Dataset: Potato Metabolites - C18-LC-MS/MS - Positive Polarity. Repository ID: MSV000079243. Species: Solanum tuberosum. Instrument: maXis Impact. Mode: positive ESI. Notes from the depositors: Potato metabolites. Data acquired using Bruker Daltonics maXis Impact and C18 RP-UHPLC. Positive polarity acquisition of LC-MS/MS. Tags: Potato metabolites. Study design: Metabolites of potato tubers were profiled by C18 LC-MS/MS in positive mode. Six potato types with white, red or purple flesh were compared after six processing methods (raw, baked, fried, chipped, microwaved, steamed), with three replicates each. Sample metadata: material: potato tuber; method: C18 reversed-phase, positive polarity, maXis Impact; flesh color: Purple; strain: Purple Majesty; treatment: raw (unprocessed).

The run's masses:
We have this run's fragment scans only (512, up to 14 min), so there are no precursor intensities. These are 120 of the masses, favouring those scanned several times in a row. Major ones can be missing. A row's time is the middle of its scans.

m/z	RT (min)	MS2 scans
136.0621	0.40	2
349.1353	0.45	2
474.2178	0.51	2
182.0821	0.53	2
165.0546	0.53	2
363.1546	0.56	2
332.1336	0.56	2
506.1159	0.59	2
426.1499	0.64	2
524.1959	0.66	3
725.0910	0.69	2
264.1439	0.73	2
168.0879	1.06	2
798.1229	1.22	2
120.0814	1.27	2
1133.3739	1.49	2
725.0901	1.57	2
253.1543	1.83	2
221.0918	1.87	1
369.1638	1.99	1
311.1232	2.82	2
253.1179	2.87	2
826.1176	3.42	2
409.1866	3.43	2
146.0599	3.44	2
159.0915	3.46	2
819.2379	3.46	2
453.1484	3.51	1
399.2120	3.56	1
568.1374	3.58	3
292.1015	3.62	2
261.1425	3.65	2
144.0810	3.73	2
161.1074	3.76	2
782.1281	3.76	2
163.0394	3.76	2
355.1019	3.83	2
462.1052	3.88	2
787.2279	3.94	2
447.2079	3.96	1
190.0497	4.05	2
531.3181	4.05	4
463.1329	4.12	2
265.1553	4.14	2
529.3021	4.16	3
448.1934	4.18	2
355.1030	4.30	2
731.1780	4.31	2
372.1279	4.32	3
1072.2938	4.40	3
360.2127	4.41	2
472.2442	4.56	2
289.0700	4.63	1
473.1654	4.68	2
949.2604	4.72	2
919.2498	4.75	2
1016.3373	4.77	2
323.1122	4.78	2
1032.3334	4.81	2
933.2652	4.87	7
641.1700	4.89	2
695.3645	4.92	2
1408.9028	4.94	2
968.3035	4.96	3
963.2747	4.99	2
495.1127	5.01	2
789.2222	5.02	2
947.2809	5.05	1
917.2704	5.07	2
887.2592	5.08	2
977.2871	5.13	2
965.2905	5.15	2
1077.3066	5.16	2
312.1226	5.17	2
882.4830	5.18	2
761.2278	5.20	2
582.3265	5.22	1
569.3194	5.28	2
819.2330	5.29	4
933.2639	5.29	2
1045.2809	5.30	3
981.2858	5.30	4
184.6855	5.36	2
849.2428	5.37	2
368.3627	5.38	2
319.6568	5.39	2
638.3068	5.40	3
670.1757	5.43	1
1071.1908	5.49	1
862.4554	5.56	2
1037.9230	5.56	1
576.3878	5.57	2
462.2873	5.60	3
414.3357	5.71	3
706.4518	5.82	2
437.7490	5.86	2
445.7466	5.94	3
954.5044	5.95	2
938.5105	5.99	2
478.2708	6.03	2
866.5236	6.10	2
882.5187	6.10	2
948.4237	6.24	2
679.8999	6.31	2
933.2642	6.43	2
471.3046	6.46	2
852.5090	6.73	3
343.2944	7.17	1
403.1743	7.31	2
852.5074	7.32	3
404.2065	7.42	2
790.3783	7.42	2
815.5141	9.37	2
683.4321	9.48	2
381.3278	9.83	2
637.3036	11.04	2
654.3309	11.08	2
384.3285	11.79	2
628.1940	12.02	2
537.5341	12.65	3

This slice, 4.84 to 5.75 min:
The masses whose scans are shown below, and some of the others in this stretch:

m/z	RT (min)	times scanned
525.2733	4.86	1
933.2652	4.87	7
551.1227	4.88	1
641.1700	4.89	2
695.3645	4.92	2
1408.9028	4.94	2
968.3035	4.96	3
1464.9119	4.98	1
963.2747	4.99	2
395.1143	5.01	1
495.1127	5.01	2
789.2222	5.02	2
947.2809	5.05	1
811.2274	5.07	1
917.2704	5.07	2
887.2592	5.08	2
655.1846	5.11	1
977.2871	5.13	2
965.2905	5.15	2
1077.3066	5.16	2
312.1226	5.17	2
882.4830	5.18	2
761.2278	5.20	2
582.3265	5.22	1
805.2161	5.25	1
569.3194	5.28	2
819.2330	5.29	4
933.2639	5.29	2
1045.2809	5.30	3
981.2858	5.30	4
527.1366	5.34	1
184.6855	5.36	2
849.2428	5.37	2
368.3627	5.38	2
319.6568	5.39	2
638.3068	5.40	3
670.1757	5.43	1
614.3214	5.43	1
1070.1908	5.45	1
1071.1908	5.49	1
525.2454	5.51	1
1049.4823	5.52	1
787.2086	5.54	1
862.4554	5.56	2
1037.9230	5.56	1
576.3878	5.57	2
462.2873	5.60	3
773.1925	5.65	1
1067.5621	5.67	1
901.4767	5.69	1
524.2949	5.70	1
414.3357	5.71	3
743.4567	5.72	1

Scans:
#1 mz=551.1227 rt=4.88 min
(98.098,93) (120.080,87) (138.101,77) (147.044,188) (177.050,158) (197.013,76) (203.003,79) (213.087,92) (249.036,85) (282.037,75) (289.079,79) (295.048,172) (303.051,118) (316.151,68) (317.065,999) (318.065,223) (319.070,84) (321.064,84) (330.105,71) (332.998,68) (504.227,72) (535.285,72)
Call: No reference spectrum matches. No confident formula. By mass alone: 120.080 C8H10N+.

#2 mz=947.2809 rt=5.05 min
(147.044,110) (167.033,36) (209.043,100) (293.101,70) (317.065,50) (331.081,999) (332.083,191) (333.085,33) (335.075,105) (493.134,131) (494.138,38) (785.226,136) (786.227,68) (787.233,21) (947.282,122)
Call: Composition C44H51O23+; not identified further. Likely class: Flavonoids.
Annotated peaks:
- 147.044 C9H7O2+
- 209.043 C10H9O5+
- 293.101 C15H17O6+
- 317.065 C16H13O7+
- 331.081 C17H15O7+
- 335.075 C16H15O8+
- 493.134 C23H25O12+
- 785.226 C38H41O18+
- 947.282 C44H51O23+ precursor

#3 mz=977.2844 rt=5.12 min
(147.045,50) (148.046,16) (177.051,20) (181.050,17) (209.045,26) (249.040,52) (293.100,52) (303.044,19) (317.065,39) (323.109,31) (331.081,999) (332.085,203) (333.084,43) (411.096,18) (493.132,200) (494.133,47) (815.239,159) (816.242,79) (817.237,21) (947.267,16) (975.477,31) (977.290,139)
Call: Tentatively COc1cc(C=CC(=O)OC2C(C)OC(OCC3OC(Oc4cc5c(OC6OC(CO)C(O)C(O)C6O)cc(O)cc5[o+]c4-c4cc(OC)c(O)c(OC)c4)C(O)C(O)C3O)C(O)C2O)ccc1O or a related isomer (C45H53O24, [M]+). Likely class: Flavonoids.
Annotated peaks:
- 147.045 C9H7O2+
- 249.040 C12H9O6+
- 293.100 C15H17O6+
- 331.081 C17H15O7+
- 493.132 C23H25O12+
- 815.239 C39H43O19+
- 977.290 C45H53O24+ precursor

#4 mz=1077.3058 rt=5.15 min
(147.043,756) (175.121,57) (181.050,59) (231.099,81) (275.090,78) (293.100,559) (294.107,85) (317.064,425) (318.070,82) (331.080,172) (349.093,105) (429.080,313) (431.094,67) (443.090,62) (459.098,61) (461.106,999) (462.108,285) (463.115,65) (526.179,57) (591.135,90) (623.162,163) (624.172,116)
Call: Ion formula probably C49H57O27+. Likely class: Flavonoids.
Annotated peaks:
- 147.043 C9H7O2+
- 181.050 C9H9O4+
- 275.090 C15H15O5+
- 293.100 C15H17O6+
- 317.064 C16H13O7+
- 331.080 C17H15O7+
- 349.093 C17H17O8+
- 429.080 C21H17O10+
- 431.094 C21H19O10+
- 461.106 C22H21O11+
- 463.115 C29H19O6+
- 623.162 C28H31O16+
- 624.172 C21H36O21+•

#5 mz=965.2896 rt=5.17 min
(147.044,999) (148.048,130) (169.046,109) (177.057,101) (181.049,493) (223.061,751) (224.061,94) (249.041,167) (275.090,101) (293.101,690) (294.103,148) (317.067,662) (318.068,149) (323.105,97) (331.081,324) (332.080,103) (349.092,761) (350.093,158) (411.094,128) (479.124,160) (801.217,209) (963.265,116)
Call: Ion C44H53O24+, likely [M+H]+ of C44H52O24; structure open.
Annotated peaks:
- 147.044 C9H7O2+
- 181.049 C9H9O4+
- 223.061 C11H11O5+
- 249.041 C12H9O6+
- 275.090 C15H15O5+
- 293.101 C15H17O6+
- 317.067 C16H13O7+
- 323.105 C23H15O2+
- 331.081 C17H15O7+
- 349.092 C17H17O8+
- 411.094 C18H19O11+
- 479.124 C15H27O17+

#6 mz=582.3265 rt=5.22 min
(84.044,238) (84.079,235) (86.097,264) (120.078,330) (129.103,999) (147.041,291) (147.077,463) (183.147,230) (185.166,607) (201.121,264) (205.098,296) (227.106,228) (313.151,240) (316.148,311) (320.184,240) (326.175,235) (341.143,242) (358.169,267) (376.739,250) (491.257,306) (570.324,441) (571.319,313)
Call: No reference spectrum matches. No confident formula. By mass alone: 129.103 C6H13N2O+, 86.097 C5H12N+, 84.044 C4H6NO+. Commonly read as 86.097 (leucine or isoleucine immonium), 84.044 (glutamate or glutamine fragment), though other structures fit.

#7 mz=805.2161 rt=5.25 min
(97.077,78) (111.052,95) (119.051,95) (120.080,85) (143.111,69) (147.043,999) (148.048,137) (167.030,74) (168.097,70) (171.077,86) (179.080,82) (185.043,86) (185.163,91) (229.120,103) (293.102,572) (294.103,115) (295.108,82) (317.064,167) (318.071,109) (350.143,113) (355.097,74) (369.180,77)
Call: Ion formula probably C35H42NaO20+.
Annotated peaks:
- 147.043 C9H7O2+
- 171.077 C10H12NaO+
- 185.043 C6H10NaO5+
- 229.120 C13H18NaO2+
- 293.102 C15H17O6+
- 318.071 C14H15NaO7+•
- 355.097 C23H15O4+

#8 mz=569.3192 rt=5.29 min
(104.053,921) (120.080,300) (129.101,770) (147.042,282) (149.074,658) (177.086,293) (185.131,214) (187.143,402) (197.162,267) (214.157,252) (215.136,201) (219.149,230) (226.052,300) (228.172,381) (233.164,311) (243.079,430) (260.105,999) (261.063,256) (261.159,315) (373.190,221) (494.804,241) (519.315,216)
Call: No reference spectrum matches. No confident formula. By mass alone: 120.080 C8H10N+. Commonly read as 120.080 (phenylalanine immonium), though other structures fit.

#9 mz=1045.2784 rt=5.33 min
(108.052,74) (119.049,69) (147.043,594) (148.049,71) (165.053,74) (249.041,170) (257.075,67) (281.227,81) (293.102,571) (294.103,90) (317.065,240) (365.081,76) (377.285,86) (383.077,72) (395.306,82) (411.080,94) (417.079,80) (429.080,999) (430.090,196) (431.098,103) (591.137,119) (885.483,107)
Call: Ion formula probably C48H53O26+.
Annotated peaks:
- 119.049 C8H7O+
- 147.043 C9H7O2+
- 165.053 C9H9O3+
- 281.227 C21H29+
- 293.102 C15H17O6+
- 317.065 C16H13O7+
- 365.081 C24H13O4+
- 377.285 C27H37O+
- 383.077 C20H15O8+
- 429.080 C21H17O10+
- 430.090 C21H18O10+•
- 431.098 C21H19O10+

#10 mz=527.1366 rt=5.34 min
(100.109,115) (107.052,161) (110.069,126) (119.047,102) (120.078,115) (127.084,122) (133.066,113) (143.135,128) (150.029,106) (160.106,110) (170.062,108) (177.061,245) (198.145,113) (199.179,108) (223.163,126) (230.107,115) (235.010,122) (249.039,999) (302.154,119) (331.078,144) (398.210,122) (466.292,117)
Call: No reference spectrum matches. No confident formula.

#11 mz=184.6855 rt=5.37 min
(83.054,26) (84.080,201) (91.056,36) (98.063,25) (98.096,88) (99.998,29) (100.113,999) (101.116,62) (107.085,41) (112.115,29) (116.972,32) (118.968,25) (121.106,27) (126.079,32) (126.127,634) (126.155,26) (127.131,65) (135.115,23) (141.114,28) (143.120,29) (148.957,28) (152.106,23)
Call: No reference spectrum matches. No confident formula.

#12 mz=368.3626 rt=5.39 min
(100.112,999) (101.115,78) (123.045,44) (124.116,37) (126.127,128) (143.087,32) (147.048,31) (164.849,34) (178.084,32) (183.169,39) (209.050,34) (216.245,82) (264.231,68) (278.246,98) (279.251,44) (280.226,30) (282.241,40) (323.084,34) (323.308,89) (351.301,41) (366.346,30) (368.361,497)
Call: Ion formula probably C22H46N3O+. This scan alone may not settle the call.
Annotated peaks:
- 100.112 C6H14N+
- 126.127 C8H16N+
- 216.245 C12H30N3+
- 368.361 C22H46N3O+ precursor
Chance of each structure for C22H45N3O [M+H]+:
- C=CCCCCCCCC(=O)N(CCCCN(C)C)CCCCN(C)C (in silico) (0.13)
- other (0.87)

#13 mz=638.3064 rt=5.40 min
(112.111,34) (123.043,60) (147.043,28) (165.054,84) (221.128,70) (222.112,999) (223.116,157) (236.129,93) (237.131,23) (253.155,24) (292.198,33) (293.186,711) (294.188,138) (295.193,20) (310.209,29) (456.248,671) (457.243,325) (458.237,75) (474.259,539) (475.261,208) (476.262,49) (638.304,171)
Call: [M+H]+ of C34H43N3O9; best candidate, uncertain: O=C(CCc1ccc(O)c(O)c1)NCCCCN(CCCNC(=O)CCc1ccc(O)c(O)c1)C(=O)CCc1ccc(O)c(O)c1. Likely class: Phenols.
Annotated peaks:
- 123.043 C7H7O2+
- 165.054 C9H9O3+
- 221.128 C12H17N2O2+
- 222.112 C12H16NO3+
- 236.129 C13H18NO3+
- 293.186 C16H25N2O3+
- 456.248 C25H34N3O5+
- 457.243 C23H37O9+
- 458.237 C22H36NO9+
- 474.259 C25H36N3O6+
- 638.304 C34H44N3O9+ precursor
Chance of each structure for C34H43N3O9 [M+H]+:
- O=C(CCc1ccc(O)c(O)c1)NCCCCN(CCCNC(=O)CCc1ccc(O)c(O)c1)C(=O)CCc1ccc(O)c(O)c1 (0.52)
- O=C(CCc1ccc(O)c(O)c1)NCCCNCCCCN(C(=O)CCc1ccc(O)c(O)c1)C(=O)CCc1ccc(O)c(O)c1 (in silico) (0.03)
- other (0.45)

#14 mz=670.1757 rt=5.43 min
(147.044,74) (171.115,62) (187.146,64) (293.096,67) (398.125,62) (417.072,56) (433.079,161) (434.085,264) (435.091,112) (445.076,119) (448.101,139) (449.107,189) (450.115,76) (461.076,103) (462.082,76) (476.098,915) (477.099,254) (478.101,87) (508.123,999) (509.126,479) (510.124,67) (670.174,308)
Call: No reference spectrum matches. Ranked ion formulas (unconfirmed): C32H32NO15+ 0.28. Precursor loses C6H10O5 to 508.123.

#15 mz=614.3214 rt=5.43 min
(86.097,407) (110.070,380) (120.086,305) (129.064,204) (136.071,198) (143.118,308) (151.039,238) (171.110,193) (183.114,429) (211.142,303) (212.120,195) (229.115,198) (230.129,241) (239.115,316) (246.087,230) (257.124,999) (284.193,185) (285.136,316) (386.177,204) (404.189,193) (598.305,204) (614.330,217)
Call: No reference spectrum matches. No confident formula. By mass alone: 143.118 C7H15N2O+, 110.070 C5H8N3+, 86.097 C5H12N+. Commonly read as 110.070 (histidine immonium), 86.097 (leucine or isoleucine immonium), though other structures fit.

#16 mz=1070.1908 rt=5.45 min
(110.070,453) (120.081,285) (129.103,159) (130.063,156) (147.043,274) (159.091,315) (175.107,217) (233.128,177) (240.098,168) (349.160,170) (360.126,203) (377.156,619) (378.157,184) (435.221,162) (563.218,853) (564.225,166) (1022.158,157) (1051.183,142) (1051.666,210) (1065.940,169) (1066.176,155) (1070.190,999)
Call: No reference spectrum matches. No confident formula. By mass alone: 159.091 C10H11N2+, 129.103 C6H13N2O+, 120.081 C8H10N+. Commonly read as 159.091 (tryptophan immonium), 120.081 (phenylalanine immonium), though other structures fit.

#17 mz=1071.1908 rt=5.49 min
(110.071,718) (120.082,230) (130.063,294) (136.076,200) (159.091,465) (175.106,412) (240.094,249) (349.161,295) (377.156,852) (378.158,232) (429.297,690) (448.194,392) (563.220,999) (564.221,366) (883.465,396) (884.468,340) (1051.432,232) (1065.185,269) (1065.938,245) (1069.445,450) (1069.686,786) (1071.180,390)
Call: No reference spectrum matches. No confident formula. By mass alone: 159.091 C10H11N2+, 136.076 C8H10NO+, 110.071 C5H8N3+. Commonly read as 159.091 (tryptophan immonium), 136.076 (tyrosine immonium), 110.071 (histidine immonium), though other structures fit.

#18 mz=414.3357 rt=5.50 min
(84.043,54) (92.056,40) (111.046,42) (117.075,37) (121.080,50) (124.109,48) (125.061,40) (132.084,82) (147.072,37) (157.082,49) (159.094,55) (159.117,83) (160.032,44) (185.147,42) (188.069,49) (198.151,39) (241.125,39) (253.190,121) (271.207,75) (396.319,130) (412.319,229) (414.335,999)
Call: Ion formula probably C27H44NO2+.

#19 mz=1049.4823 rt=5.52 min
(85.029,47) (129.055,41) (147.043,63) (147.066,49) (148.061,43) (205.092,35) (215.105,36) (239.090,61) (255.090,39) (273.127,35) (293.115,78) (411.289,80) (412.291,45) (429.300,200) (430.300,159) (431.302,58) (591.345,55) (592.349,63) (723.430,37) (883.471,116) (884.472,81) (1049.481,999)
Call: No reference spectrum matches. No confident formula. By mass alone: 129.055 C6H9O3+, 85.029 C4H5O2+.

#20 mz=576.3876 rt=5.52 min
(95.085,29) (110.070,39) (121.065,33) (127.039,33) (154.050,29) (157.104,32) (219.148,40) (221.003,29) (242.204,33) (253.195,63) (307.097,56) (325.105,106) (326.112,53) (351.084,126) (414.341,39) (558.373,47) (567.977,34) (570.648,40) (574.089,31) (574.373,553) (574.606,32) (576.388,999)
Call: Ion formula probably C33H54NO7+. This scan alone may not settle the call.

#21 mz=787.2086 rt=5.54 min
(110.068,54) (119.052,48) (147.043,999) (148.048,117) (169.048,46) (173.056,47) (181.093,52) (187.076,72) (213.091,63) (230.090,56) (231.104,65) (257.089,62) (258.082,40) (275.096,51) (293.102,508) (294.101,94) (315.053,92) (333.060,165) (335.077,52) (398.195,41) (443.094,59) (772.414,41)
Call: Ion formula probably C37H39O19+.
Annotated peaks:
- 147.043 C9H7O2+
- 169.048 C8H9O4+
- 187.076 C12H11O2+
- 213.091 C14H13O2+
- 275.096 C8H19O10+
- 293.102 C15H17O6+
- 333.060 C16H13O8+
- 335.077 C16H15O8+

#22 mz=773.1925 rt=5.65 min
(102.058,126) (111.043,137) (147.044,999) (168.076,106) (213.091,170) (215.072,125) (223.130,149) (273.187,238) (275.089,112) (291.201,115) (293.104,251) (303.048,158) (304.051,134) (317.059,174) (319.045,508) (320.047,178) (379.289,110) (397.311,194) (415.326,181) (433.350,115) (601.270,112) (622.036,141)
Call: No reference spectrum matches. No confident formula.

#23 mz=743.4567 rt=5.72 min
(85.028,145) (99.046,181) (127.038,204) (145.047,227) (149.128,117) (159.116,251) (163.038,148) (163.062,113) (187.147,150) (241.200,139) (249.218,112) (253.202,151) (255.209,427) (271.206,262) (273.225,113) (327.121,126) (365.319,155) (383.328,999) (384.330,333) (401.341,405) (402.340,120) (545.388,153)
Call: Composition C39H67O13+; not identified further. Likely class: Steroids and steroid derivatives.
Annotated peaks:
- 85.028 C4H5O2+
- 127.038 C6H7O3+
- 159.116 C12H15+
- 163.038 C9H7O3+
- 187.147 C14H19+
- 271.206 C19H27O+
- 327.121 C19H19O5+
- 365.319 C27H41+
- 383.328 C27H43O+
- 401.341 C27H45O2+

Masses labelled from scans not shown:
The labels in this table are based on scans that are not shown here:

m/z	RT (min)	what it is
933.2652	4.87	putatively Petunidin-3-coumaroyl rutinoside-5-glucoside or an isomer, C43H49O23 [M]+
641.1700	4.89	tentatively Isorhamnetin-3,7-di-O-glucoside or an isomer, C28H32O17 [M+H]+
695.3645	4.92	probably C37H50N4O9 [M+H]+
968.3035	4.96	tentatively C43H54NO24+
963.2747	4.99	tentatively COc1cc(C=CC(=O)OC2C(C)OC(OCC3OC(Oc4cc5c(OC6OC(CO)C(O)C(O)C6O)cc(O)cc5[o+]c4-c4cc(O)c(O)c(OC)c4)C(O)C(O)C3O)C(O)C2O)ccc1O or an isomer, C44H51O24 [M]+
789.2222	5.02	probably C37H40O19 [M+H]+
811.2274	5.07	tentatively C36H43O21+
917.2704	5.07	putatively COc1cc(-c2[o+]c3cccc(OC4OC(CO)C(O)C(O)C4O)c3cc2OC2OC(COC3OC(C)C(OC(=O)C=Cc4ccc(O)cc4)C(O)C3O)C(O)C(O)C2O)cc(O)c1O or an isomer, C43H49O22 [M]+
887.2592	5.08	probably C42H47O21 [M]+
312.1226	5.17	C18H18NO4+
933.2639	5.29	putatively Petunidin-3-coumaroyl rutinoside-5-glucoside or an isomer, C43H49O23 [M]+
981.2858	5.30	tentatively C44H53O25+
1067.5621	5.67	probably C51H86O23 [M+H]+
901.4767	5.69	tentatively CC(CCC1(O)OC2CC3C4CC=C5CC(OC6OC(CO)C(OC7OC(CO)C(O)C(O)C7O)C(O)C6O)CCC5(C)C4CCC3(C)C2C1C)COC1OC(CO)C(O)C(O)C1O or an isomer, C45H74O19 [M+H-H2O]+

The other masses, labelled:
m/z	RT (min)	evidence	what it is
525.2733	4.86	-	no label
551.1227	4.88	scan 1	no label
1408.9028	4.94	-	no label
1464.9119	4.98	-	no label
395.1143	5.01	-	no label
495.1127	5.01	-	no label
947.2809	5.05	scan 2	C44H51O23+
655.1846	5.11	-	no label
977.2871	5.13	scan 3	tentatively COc1cc(C=CC(=O)OC2C(C)OC(OCC3OC(Oc4cc5c(OC6OC(CO)C(O)C(O)C6O)cc(O)cc5[o+]c4-c4cc(OC)c(O)c(OC)c4)C(O)C(O)C3O)C(O)C2O)ccc1O or an isomer, C45H53O24 [M]+
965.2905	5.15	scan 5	probably C44H52O24 [M+H]+
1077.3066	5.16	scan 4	tentatively C49H57O27+
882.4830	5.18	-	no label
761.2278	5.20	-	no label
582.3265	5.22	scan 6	no label
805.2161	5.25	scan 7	tentatively C35H42NaO20+
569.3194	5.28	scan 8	no label
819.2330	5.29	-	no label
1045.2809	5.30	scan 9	tentatively C48H53O26+
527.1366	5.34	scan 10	no label
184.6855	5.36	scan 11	no label
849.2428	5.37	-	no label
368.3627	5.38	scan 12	tentatively C22H46N3O+
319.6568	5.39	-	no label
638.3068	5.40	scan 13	tentatively O=C(CCc1ccc(O)c(O)c1)NCCCCN(CCCNC(=O)CCc1ccc(O)c(O)c1)C(=O)CCc1ccc(O)c(O)c1, C34H43N3O9 [M+H]+
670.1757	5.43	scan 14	no label
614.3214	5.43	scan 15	no label
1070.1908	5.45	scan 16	no label
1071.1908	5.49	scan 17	no label
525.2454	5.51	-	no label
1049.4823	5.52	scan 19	no label
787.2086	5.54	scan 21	tentatively C37H39O19+
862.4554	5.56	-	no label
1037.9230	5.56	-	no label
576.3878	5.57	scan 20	tentatively C33H54NO7+
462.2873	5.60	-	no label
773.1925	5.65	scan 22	no label
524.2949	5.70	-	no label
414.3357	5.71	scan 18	tentatively C27H44NO2+
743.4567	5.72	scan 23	C39H67O13+